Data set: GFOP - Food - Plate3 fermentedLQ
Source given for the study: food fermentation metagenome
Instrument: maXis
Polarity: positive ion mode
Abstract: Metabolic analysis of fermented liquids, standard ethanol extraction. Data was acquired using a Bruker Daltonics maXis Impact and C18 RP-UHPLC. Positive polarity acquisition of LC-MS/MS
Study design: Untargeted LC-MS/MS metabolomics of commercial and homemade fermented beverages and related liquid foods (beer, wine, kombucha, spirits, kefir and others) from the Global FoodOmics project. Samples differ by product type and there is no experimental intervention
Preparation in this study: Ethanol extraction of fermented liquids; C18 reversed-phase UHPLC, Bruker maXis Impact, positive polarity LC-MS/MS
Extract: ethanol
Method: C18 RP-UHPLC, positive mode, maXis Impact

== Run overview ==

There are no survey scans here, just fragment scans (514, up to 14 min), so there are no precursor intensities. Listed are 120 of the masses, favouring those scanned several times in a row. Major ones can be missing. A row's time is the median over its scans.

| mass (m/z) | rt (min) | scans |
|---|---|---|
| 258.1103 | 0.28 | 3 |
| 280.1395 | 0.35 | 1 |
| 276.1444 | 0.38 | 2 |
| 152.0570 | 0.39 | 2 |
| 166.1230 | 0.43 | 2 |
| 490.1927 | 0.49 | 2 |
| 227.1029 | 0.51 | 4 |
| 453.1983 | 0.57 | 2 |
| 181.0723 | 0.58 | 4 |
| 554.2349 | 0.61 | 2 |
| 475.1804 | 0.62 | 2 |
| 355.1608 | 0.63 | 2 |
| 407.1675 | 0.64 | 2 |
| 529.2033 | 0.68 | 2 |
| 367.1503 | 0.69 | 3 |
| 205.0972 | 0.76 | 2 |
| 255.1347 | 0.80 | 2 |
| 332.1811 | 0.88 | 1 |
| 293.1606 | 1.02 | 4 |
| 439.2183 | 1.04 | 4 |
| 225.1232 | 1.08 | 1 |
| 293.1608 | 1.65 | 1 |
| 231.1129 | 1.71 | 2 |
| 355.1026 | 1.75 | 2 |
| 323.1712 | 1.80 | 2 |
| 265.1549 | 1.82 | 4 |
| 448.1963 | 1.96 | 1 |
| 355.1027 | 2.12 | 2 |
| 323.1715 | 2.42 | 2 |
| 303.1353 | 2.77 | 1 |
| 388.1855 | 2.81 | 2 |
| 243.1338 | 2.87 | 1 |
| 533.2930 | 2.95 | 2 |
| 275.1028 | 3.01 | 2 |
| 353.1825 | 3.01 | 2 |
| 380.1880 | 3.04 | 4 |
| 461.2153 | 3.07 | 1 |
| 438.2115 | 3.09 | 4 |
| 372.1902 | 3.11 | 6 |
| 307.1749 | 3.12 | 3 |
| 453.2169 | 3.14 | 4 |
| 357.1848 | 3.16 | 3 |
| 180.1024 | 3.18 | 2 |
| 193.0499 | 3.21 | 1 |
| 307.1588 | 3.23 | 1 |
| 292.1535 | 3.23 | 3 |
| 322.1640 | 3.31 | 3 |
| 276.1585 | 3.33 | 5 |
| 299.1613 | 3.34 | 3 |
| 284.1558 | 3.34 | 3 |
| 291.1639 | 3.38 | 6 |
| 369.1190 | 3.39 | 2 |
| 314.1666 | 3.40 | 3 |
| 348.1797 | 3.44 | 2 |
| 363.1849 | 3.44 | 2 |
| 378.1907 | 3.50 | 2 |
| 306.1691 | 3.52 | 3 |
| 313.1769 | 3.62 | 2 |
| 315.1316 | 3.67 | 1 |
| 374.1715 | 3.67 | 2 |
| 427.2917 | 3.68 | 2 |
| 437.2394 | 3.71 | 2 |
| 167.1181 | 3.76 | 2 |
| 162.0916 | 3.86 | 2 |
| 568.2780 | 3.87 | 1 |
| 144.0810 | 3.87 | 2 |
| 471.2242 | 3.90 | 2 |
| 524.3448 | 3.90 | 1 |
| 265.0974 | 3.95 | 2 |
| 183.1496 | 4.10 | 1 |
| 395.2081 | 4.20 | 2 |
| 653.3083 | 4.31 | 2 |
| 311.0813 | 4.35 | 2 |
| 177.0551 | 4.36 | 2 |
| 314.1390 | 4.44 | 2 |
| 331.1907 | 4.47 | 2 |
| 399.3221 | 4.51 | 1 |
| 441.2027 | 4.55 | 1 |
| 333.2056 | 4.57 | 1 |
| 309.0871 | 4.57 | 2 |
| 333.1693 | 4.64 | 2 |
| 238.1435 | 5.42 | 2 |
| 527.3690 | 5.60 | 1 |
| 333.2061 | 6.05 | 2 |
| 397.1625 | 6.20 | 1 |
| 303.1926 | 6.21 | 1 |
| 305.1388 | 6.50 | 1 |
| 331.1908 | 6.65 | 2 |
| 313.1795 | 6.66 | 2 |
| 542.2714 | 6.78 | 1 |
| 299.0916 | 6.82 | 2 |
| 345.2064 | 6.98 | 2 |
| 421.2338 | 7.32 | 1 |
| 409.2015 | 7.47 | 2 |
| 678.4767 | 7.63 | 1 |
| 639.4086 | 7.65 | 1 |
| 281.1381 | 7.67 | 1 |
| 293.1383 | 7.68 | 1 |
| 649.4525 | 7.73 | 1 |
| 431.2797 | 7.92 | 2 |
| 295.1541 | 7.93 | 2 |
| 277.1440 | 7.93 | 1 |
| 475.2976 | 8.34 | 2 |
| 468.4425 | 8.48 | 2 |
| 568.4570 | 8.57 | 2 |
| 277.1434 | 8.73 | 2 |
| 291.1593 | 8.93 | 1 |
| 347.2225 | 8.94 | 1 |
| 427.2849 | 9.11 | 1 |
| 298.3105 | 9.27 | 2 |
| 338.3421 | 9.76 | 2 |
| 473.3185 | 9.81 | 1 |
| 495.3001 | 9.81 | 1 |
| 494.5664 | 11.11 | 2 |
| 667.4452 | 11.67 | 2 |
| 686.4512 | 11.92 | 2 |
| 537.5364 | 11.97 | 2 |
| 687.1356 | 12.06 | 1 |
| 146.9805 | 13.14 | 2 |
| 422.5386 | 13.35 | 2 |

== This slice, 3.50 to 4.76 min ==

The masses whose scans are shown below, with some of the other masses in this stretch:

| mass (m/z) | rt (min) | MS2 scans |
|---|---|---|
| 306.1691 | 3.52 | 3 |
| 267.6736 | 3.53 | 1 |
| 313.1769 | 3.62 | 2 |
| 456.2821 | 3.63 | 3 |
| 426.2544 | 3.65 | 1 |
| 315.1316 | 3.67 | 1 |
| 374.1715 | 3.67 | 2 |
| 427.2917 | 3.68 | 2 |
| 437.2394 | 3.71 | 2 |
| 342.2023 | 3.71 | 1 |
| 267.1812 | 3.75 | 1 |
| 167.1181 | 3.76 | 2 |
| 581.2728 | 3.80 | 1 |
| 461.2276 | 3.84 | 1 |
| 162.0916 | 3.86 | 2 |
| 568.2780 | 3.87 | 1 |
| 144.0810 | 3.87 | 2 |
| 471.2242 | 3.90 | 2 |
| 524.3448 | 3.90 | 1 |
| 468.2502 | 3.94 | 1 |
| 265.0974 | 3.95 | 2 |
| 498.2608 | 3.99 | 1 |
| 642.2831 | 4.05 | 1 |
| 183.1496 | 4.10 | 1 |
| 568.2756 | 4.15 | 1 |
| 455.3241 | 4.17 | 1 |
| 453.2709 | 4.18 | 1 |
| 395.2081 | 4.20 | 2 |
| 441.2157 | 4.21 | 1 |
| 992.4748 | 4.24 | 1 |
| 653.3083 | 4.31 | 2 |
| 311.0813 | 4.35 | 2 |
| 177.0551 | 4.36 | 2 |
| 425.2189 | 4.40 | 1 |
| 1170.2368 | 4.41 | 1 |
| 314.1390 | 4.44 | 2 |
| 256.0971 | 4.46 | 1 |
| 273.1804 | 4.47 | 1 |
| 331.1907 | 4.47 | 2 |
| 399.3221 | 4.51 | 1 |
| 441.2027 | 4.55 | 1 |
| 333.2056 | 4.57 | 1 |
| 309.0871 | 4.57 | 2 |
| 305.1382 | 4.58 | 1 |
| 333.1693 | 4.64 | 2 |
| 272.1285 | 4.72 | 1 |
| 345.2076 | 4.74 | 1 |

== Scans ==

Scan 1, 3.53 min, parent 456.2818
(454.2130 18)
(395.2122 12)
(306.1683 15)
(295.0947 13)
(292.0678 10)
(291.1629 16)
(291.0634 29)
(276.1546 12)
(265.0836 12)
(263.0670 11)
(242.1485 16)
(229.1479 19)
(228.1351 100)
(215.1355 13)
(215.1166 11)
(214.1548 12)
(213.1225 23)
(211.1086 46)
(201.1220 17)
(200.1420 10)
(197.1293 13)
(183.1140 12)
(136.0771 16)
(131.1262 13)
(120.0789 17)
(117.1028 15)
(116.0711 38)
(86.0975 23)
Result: Best ion formula, uncertain: C21H38N5O6+. Confidence 0.77.
Peak assignments: 306.1683: C15H22N4O3+•; 228.1351: C10H18N3O3+; 214.1548: C10H20N3O2+; 213.1225: C8H15N5O2+•; 211.1086: C10H15N2O3+; 197.1293: C10H17N2O2+; 183.1140: C9H15N2O2+; 117.1028: C5H13N2O+; 116.0711: C5H10NO2+; 86.0975: C5H12N+

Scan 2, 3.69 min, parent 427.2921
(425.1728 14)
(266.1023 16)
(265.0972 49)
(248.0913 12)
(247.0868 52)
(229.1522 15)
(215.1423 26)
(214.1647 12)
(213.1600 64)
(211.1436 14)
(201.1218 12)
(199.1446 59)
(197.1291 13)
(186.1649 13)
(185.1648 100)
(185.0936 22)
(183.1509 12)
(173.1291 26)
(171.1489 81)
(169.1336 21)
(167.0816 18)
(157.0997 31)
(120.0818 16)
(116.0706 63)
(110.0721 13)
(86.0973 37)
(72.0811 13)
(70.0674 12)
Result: Likely formula C21H38N4O5 ([M+H]+, ion C21H39N4O5+). Confidence 0.95.
Peak assignments: 215.1423: C13H17N3+•; 213.1600: C11H21N2O2+; 211.1436: C11H19N2O2+; 199.1446: C10H19N2O2+; 197.1291: C10H17N2O2+; 185.1648: C10H21N2O+; 173.1291: C8H17N2O2+; 171.1489: C9H19N2O+; 169.1336: C9H17N2O+; 167.0816: C8H11N2O2+; 120.0818: C8H10N+; 116.0706: C5H10NO2+; 110.0721: C5H8N3+; 86.0973: C5H12N+; 72.0811: C4H10N+

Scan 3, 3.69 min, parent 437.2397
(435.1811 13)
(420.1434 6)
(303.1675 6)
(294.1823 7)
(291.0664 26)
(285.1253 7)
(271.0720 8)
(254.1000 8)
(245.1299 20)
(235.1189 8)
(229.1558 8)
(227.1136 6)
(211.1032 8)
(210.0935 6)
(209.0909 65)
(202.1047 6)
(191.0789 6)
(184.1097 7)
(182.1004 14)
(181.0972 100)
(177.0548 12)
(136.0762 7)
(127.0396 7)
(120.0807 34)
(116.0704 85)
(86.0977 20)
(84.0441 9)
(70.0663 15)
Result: Likely formula C21H32N4O6 ([M+H]+, ion C21H33N4O6+). Confidence 0.91. Class: Polypeptides.
Peak assignments: 303.1675: C12H23N4O5+; 294.1823: C15H24N3O3+; 245.1299: C14H17N2O2+; 229.1558: C11H21N2O3+; 227.1136: C9H15N4O3+; 211.1032: C5H15N4O5+; 181.0972: C9H13N2O2+; 177.0548: C10H9O3+; 136.0762: C8H10NO+; 127.0396: C6H7O3+; 120.0807: C8H10N+; 116.0704: C5H10NO2+; 84.0441: C4H6NO+; 70.0663: C4H8N+
Chance of each structure for C21H32N4O6 [M+H]+: CC(C)CC(NC(=O)C1CCCN1C(=O)C1CCC(=O)N1)C(=O)N1CCCC1C(=O)O (in silico): 7%; CCC(C)C(NC(=O)C1CCCN1C(=O)C1CCC(=O)N1)C(=O)N1CCCC1C(=O)O (in silico): 5%; none of these: 88%

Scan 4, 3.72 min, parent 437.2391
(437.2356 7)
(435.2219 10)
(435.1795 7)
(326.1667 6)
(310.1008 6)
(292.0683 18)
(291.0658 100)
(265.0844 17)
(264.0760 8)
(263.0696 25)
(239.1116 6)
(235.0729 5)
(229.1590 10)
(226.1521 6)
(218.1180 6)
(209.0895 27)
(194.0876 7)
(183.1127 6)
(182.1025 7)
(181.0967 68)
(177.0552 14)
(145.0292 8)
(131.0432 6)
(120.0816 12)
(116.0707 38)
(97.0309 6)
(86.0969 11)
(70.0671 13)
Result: Composition C21H33N4O6+; not identified further. This scan alone may not settle the call.

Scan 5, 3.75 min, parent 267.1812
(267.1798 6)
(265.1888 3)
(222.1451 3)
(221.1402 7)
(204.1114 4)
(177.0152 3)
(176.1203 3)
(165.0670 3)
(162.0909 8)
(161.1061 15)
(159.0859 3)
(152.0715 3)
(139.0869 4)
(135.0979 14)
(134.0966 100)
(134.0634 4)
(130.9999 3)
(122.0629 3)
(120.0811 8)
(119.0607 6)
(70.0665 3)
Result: Possibly a dimer of the ion at 134.0966. By mass alone: 134.0966 C9H12N+, 120.0811 C8H10N+, 119.0607 C7H7N2+. Formula candidates: C13H23N4O2+, score 0.22. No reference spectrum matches.

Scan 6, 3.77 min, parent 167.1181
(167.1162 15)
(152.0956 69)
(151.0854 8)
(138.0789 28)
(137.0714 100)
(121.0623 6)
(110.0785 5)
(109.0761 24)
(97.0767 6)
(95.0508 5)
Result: Likely formula C9H14N2O ([M+H]+, ion C9H15N2O+). Confidence 0.96. Class: Diazines.
Peak assignments: 152.0956: C8H12N2O+•; 138.0789: C7H10N2O+•; 137.0714: C7H9N2O+ loss of C2H6; 109.0761: C6H9N2+ loss of C3H6O; 97.0767: C5H9N2+ loss of C4H6O
Chance of each structure for C9H14N2O [M+H]+: CCC(C)c1nccnc1OC: 49%; none of these: 51%

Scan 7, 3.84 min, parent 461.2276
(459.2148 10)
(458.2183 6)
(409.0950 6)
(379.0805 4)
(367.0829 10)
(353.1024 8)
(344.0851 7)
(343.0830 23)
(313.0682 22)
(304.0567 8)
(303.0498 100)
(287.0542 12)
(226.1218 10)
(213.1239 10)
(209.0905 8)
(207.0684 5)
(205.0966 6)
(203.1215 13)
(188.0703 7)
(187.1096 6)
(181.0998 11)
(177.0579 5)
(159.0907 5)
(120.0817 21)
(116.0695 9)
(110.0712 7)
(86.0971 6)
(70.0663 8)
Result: By mass alone: 110.0712 C5H8N3+, 86.0971 C5H12N+. No formula scored well. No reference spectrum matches.

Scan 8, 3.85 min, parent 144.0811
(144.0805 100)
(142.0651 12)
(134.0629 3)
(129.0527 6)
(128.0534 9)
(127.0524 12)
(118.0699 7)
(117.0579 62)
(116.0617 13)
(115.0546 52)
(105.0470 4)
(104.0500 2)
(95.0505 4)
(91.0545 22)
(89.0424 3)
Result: Composition C10H10N+; not identified further. Confidence 1.00.
Peak assignments: 144.0805: C10H10N+ precursor; 117.0579: C8H7N+•; 116.0617: C9H8+•; 115.0546: C9H7+ loss of CH3N; 91.0545: C7H7+ loss of C3H3N

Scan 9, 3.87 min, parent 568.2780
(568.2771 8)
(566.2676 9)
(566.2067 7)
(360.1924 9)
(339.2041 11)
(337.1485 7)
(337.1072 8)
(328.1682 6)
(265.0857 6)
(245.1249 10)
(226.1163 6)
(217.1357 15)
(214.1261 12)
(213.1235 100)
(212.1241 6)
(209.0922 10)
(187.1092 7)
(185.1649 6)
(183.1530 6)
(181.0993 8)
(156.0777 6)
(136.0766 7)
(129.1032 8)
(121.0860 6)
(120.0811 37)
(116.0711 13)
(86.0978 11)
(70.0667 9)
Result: Best ion formula, uncertain: C29H38N5O7+. Confidence 0.52.
Peak assignments: 568.2771: C29H38N5O7+ precursor; 360.1924: C19H26N3O4+; 339.2041: C16H27N4O4+; 337.1072: C20H17O5+; 265.0857: C17H13O3+; 245.1249: C9H17N4O4+; 213.1235: C10H17N2O3+; 212.1241: C6H18N3O5+; 209.0922: C10H13N2O3+; 185.1649: C10H21N2O+; 156.0777: C6H10N3O2+; 136.0766: C8H10NO+; 129.1032: C6H13N2O+; 120.0811: C8H10N+; 116.0711: C5H10NO2+

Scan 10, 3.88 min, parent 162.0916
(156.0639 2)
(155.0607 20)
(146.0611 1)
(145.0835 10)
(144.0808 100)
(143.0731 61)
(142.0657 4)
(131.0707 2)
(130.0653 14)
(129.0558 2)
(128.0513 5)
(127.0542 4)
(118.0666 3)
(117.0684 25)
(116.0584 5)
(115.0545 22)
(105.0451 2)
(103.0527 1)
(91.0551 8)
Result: Likely Indole-3-ethanol, OCCc1c[nH]c2ccccc12 (C10H11NO, [M+H]+). Confidence 0.77.
Peak assignments: 144.0808: C10H10N+ loss of H2O; 143.0731: C10H9N+•; 130.0653: C9H8N+ indolylmethyl (quinolinium); 115.0545: C9H7+ loss of CH5NO; 91.0551: C7H7+ loss of C3H5NO
Chance of each structure for C10H11NO [M+H]+: Indole-3-ethanol, OCCc1c[nH]c2ccccc12: 77%; none of these: 23%

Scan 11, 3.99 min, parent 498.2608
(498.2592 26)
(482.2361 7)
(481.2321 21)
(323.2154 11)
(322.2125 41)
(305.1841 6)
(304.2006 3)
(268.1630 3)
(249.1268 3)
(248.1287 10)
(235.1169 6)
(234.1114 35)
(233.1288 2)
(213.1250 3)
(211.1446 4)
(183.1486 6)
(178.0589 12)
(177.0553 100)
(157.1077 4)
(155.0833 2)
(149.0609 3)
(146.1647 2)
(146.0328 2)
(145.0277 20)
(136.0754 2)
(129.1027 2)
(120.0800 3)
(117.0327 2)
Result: Likely formula C27H35N3O6 ([M+H]+, ion C27H36N3O6+). Confidence 0.99.
Peak assignments: 498.2592: C27H36N3O6+ precursor; 322.2125: C17H28N3O3+; 248.1287: C14H18NO3+; 177.0553: C10H9O3+
Chance of each structure for C27H35N3O6 [M+H]+: COc1cc(C=CC(=O)NCCCCN(CCCN)C(=O)C=Cc2ccc(O)c(OC)c2)ccc1O: 24%; Di-feruloyl-spermidine, COc1cc(C=CC(=O)NCCCCNCCCNC(=O)C=Cc2ccc(O)c(OC)c2)ccc1O: 11%; COc1cc(C=CC(=O)NCCCN(CCCCN)C(=O)C=Cc2ccc(O)c(OC)c2)ccc1O: 10%; none of these: 55%

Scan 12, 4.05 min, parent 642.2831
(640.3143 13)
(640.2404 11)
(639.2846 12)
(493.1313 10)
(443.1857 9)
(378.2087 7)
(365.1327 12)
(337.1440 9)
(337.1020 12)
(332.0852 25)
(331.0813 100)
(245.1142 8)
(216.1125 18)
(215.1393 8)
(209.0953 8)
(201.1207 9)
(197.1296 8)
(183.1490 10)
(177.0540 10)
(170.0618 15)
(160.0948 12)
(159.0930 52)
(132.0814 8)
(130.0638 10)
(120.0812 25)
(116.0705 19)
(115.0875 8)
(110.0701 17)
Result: By mass alone: 132.0814 C9H10N+, 120.0812 C8H10N+, 116.0705 C5H10NO2+. Commonly read as 120.0812 (phenylalanine immonium), though other structures fit. No formula scored well. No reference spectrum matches.

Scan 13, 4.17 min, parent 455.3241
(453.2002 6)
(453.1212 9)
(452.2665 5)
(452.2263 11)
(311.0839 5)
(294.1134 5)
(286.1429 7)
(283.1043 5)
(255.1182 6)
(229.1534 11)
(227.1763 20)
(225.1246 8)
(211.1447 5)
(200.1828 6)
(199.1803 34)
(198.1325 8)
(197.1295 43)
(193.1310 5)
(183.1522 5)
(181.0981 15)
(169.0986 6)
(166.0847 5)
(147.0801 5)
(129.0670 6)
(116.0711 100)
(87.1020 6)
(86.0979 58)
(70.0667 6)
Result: Best ion formula, uncertain: C23H43N4O5+. Confidence 0.56.
Peak assignments: 227.1763: C12H23N2O2+; 225.1246: C11H17N2O3+; 211.1447: C11H19N2O2+; 199.1803: C11H23N2O+; 197.1295: C10H17N2O2+; 181.0981: C9H13N2O2+; 147.0801: C10H11O+; 129.0670: C5H9N2O2+; 116.0711: C5H10NO2+
Chance of each structure for C23H42N4O5 [M+H]+: Ile-Ile-Ile-Pro, CCC(C)C(N)C(=O)NC(C(=O)NC(C(=O)N1CCCC1C(=O)O)C(C)CC)C(C)CC: 21%; CC(C)CC(N)C(=O)NC(CC(C)C)C(=O)NC(CC(C)C)C(=O)N1CCCC1C(=O)O: 5%; none of these: 74%

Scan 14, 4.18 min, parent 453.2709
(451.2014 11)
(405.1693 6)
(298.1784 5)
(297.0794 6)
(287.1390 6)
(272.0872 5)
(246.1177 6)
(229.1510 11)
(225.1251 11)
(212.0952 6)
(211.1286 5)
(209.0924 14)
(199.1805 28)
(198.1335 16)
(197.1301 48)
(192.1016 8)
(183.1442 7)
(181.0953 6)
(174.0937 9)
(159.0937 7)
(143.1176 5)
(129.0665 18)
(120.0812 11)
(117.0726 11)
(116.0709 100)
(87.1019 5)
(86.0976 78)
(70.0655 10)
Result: Best ion formula, uncertain: C22H37N4O6+. Confidence 0.79.
Peak assignments: 211.1286: C7H19N2O5+; 209.0924: C10H13N2O3+; 199.1805: C11H23N2O+; 192.1016: C11H14NO2+; 143.1176: C7H15N2O+; 129.0665: C5H9N2O2+; 120.0812: C8H10N+; 116.0709: C5H10NO2+; 86.0976: C5H12N+; 70.0655: C4H8N+

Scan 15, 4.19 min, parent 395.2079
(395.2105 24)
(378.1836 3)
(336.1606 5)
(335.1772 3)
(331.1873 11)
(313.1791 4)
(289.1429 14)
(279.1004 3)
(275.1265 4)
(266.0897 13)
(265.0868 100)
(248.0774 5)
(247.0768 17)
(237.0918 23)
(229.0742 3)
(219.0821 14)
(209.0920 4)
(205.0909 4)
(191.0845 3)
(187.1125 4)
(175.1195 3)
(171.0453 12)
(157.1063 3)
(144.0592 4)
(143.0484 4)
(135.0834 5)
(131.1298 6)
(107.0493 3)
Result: Likely formula C22H26N4O3 ([M+H]+, ion C22H27N4O3+). Confidence 0.94.
Peak assignments: 395.2105: C22H27N4O3+ precursor; 336.1606: C21H22NO3+ loss of CH5N3; 289.1429: C15H19N3O3+•; 265.0868: C17H13O3+; 247.0768: C17H11O2+; 237.0918: C16H13O2+; 187.1125: C13H15O+; 171.0453: C11H7O2+; 131.1298: C5H15N4+
Chance of each structure for C22H26N4O3 [M+H]+: NC(N)=NCCCCNC(=O)C=Cc1ccc2c(c1)CC(c1ccc(O)cc1)O2: 7%; N=C(N)NCCCCNC(=O)C=Cc1ccc(O)c(C=Cc2ccc(O)cc2)c1 (in silico): 6%; N=C(N)NCCCCNC(=O)C(C=Cc1ccc(O)cc1)=Cc1ccc(O)cc1 (in silico): 5%; none of these: 82%

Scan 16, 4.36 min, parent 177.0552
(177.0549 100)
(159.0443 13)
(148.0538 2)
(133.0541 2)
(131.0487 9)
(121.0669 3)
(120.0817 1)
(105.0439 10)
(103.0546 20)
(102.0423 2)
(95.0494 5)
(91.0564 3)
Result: Likely formula C10H8O3 ([M+H]+, ion C10H9O3+). Confidence 0.95.
Peak assignments: 177.0549: C10H9O3+ precursor; 159.0443: C10H7O2+ loss of H2O; 131.0487: C9H7O+ loss of CH2O2; 103.0546: C8H7+ loss of C2H2O3; 95.0494: C6H7O+ loss of C4H2O2

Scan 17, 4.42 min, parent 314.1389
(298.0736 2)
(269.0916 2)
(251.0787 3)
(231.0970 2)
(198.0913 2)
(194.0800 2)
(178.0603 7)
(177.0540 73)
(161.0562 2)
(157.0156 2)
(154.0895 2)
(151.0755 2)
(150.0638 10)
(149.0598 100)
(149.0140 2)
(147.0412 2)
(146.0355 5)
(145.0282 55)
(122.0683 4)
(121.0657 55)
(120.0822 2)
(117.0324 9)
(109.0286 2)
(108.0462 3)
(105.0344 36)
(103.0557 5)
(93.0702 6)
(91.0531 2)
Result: Composition C18H20NO4+; not identified further. Confidence 1.00. Class: Phenols.
Peak assignments: 177.0540: C10H9O3+; 149.0598: C9H9O2+; 145.0282: C9H5O2+; 121.0657: C8H9O+; 105.0344: C7H5O+; 93.0702: C7H9+

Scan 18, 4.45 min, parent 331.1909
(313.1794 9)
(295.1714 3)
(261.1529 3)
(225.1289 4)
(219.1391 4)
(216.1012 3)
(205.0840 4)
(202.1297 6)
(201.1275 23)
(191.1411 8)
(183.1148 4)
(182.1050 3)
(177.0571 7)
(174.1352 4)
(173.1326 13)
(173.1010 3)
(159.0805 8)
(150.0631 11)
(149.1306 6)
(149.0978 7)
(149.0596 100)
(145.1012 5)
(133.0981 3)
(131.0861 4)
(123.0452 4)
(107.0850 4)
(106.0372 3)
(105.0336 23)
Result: Composition C20H27O4+; not identified further. Confidence 0.99.
Peak assignments: 313.1794: C20H25O3+ loss of H2O; 201.1275: C14H17O+; 173.1326: C13H17+; 159.0805: C11H11O+; 149.0596: C9H9O2+; 145.1012: C11H13+; 131.0861: C10H11+; 123.0452: C7H7O2+; 105.0336: C7H5O+

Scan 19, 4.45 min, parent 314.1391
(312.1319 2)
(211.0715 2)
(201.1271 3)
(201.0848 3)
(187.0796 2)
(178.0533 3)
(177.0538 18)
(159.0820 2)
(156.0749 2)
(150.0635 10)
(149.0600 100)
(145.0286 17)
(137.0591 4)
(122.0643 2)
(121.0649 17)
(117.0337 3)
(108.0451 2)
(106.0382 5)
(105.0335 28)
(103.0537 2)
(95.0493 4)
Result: Composition C18H20NO4+; not identified further. Confidence 1.00.
Peak assignments: 149.0600: C9H9O2+; 145.0286: C9H5O2+; 121.0649: C8H9O+; 105.0335: C7H5O+

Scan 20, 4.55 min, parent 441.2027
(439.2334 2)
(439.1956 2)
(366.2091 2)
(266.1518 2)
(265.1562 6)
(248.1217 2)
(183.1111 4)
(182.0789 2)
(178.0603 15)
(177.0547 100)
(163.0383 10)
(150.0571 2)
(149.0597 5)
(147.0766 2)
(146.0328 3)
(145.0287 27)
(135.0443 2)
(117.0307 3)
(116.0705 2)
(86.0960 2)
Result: Likely Diferuloyl putrescine, COc1cc(C=CC(=O)NCCCCNC(=O)C=Cc2ccc(O)c(OC)c2)ccc1O (C24H28N2O6, [M+H]+). Confidence 0.83. Class: Cinnamic acids and derivatives.
Peak assignments: 177.0547: C10H9O3+ feruloyl acylium; 149.0597: C9H9O2+ from *C=Cc1ccc(O)c(OC)c1; 145.0287: C9H5O2+
Chance of each structure for C24H28N2O6 [M+H]+: Diferuloyl putrescine, COc1cc(C=CC(=O)NCCCCNC(=O)C=Cc2ccc(O)c(OC)c2)ccc1O: 83%; none of these: 17%

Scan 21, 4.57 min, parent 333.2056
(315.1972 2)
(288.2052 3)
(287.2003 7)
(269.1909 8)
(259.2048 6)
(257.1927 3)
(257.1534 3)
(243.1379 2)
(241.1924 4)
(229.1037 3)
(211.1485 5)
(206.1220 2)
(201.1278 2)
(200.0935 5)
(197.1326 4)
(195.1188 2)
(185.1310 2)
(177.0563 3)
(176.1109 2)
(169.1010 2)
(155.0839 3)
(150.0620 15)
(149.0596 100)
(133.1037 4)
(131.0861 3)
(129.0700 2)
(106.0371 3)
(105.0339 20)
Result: Tentatively Carnosic acid, CC(C)c1cc2c(c(O)c1O)C1(C(=O)O)CCCC(C)(C)C1CC2 or a related isomer (C20H28O4, [M+H]+). Confidence 0.52.
Peak assignments: 287.2003: C19H27O2+ loss of CH2O2; 269.1909: C19H25O+ loss of CH2O2 + H2O; 211.1485: C16H19+; 197.1326: C15H17+; 149.0596: C9H9O2+; 105.0339: C7H5O+
Chance of each structure for C20H28O4 [M+H]+: Carnosic acid, CC(C)c1cc2c(c(O)c1O)C1(C(=O)O)CCCC(C)(C)C1CC2: 46%; CC(C)c1cc(C=O)c(C2(C)CCCC(C)(C)C2C(=O)O)cc1O: 5%; none of these: 49%

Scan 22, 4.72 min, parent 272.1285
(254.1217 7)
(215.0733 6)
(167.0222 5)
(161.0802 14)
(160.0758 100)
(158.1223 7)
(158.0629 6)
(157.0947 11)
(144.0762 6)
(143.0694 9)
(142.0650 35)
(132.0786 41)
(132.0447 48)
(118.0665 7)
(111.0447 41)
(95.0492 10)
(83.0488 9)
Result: Likely formula C16H17NO3 ([M+H]+, ion C16H18NO3+). Confidence 0.91.
Peak assignments: 160.0758: C10H10NO+; 142.0650: C10H8N+; 132.0447: C8H6NO+; 111.0447: C6H7O2+; 95.0492: C6H7O+; 83.0488: C5H7O+

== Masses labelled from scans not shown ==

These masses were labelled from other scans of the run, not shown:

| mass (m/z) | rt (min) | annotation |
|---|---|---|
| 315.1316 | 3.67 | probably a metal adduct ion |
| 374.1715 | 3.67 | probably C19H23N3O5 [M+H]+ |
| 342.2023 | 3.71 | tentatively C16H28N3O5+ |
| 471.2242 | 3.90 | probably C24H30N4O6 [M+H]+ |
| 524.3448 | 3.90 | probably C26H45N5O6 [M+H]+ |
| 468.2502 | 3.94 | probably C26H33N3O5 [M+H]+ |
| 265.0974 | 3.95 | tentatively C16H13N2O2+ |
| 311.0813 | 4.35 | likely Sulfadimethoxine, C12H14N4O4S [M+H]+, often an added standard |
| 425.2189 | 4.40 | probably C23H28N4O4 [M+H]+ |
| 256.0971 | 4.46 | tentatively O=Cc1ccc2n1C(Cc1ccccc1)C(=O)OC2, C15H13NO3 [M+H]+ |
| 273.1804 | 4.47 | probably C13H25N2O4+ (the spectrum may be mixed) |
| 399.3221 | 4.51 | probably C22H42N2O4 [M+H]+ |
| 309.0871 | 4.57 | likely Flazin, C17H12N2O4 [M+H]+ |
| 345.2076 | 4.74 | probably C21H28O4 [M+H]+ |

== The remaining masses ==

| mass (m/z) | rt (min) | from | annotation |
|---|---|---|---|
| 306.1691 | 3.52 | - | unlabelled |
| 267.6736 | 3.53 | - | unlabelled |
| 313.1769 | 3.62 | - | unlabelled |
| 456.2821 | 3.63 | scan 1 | tentatively C21H38N5O6+ |
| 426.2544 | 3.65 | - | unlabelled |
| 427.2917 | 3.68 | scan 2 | probably C21H38N4O5 [M+H]+ |
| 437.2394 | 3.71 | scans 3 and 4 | probably C21H32N4O6 [M+H]+ |
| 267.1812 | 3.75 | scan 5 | unlabelled |
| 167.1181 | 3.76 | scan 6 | probably C9H14N2O [M+H]+ |
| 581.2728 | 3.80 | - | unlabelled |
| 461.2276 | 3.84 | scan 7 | unlabelled |
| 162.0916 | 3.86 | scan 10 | likely Indole-3-ethanol, C10H11NO [M+H]+ |
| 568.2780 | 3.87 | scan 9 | tentatively C29H38N5O7+ |
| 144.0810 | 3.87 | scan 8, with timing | probably [M+H-H2O]+ of the molecule that gives 162.0916 (likely Indole-3-ethanol) |
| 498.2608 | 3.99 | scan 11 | probably C27H35N3O6 [M+H]+ |
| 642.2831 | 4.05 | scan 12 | unlabelled |
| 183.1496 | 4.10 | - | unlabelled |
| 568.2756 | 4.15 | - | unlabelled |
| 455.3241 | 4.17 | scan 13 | tentatively C23H43N4O5+ |
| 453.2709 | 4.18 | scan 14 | tentatively C22H37N4O6+ |
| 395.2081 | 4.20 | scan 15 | probably C22H26N4O3 [M+H]+ |
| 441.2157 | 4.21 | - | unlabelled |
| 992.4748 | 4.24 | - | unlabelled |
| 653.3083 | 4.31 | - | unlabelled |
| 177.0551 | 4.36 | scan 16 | probably C10H8O3 [M+H]+ |
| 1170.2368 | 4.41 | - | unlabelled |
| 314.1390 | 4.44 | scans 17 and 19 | C18H20NO4+ |
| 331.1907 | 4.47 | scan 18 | C20H27O4+ |
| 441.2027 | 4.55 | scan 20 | likely Diferuloyl putrescine, C24H28N2O6 [M+H]+ |
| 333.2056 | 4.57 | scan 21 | tentatively Carnosic acid or an isomer, C20H28O4 [M+H]+ |
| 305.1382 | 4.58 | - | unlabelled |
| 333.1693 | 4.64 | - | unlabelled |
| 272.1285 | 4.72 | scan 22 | probably C16H17NO3 [M+H]+ |

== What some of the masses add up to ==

- At 3.86 min, 2 masses probably come from one molecule, likely Indole-3-ethanol (C10H11NO): 162.0916 [M+H]+ and 144.0810 [M+H-H2O]+.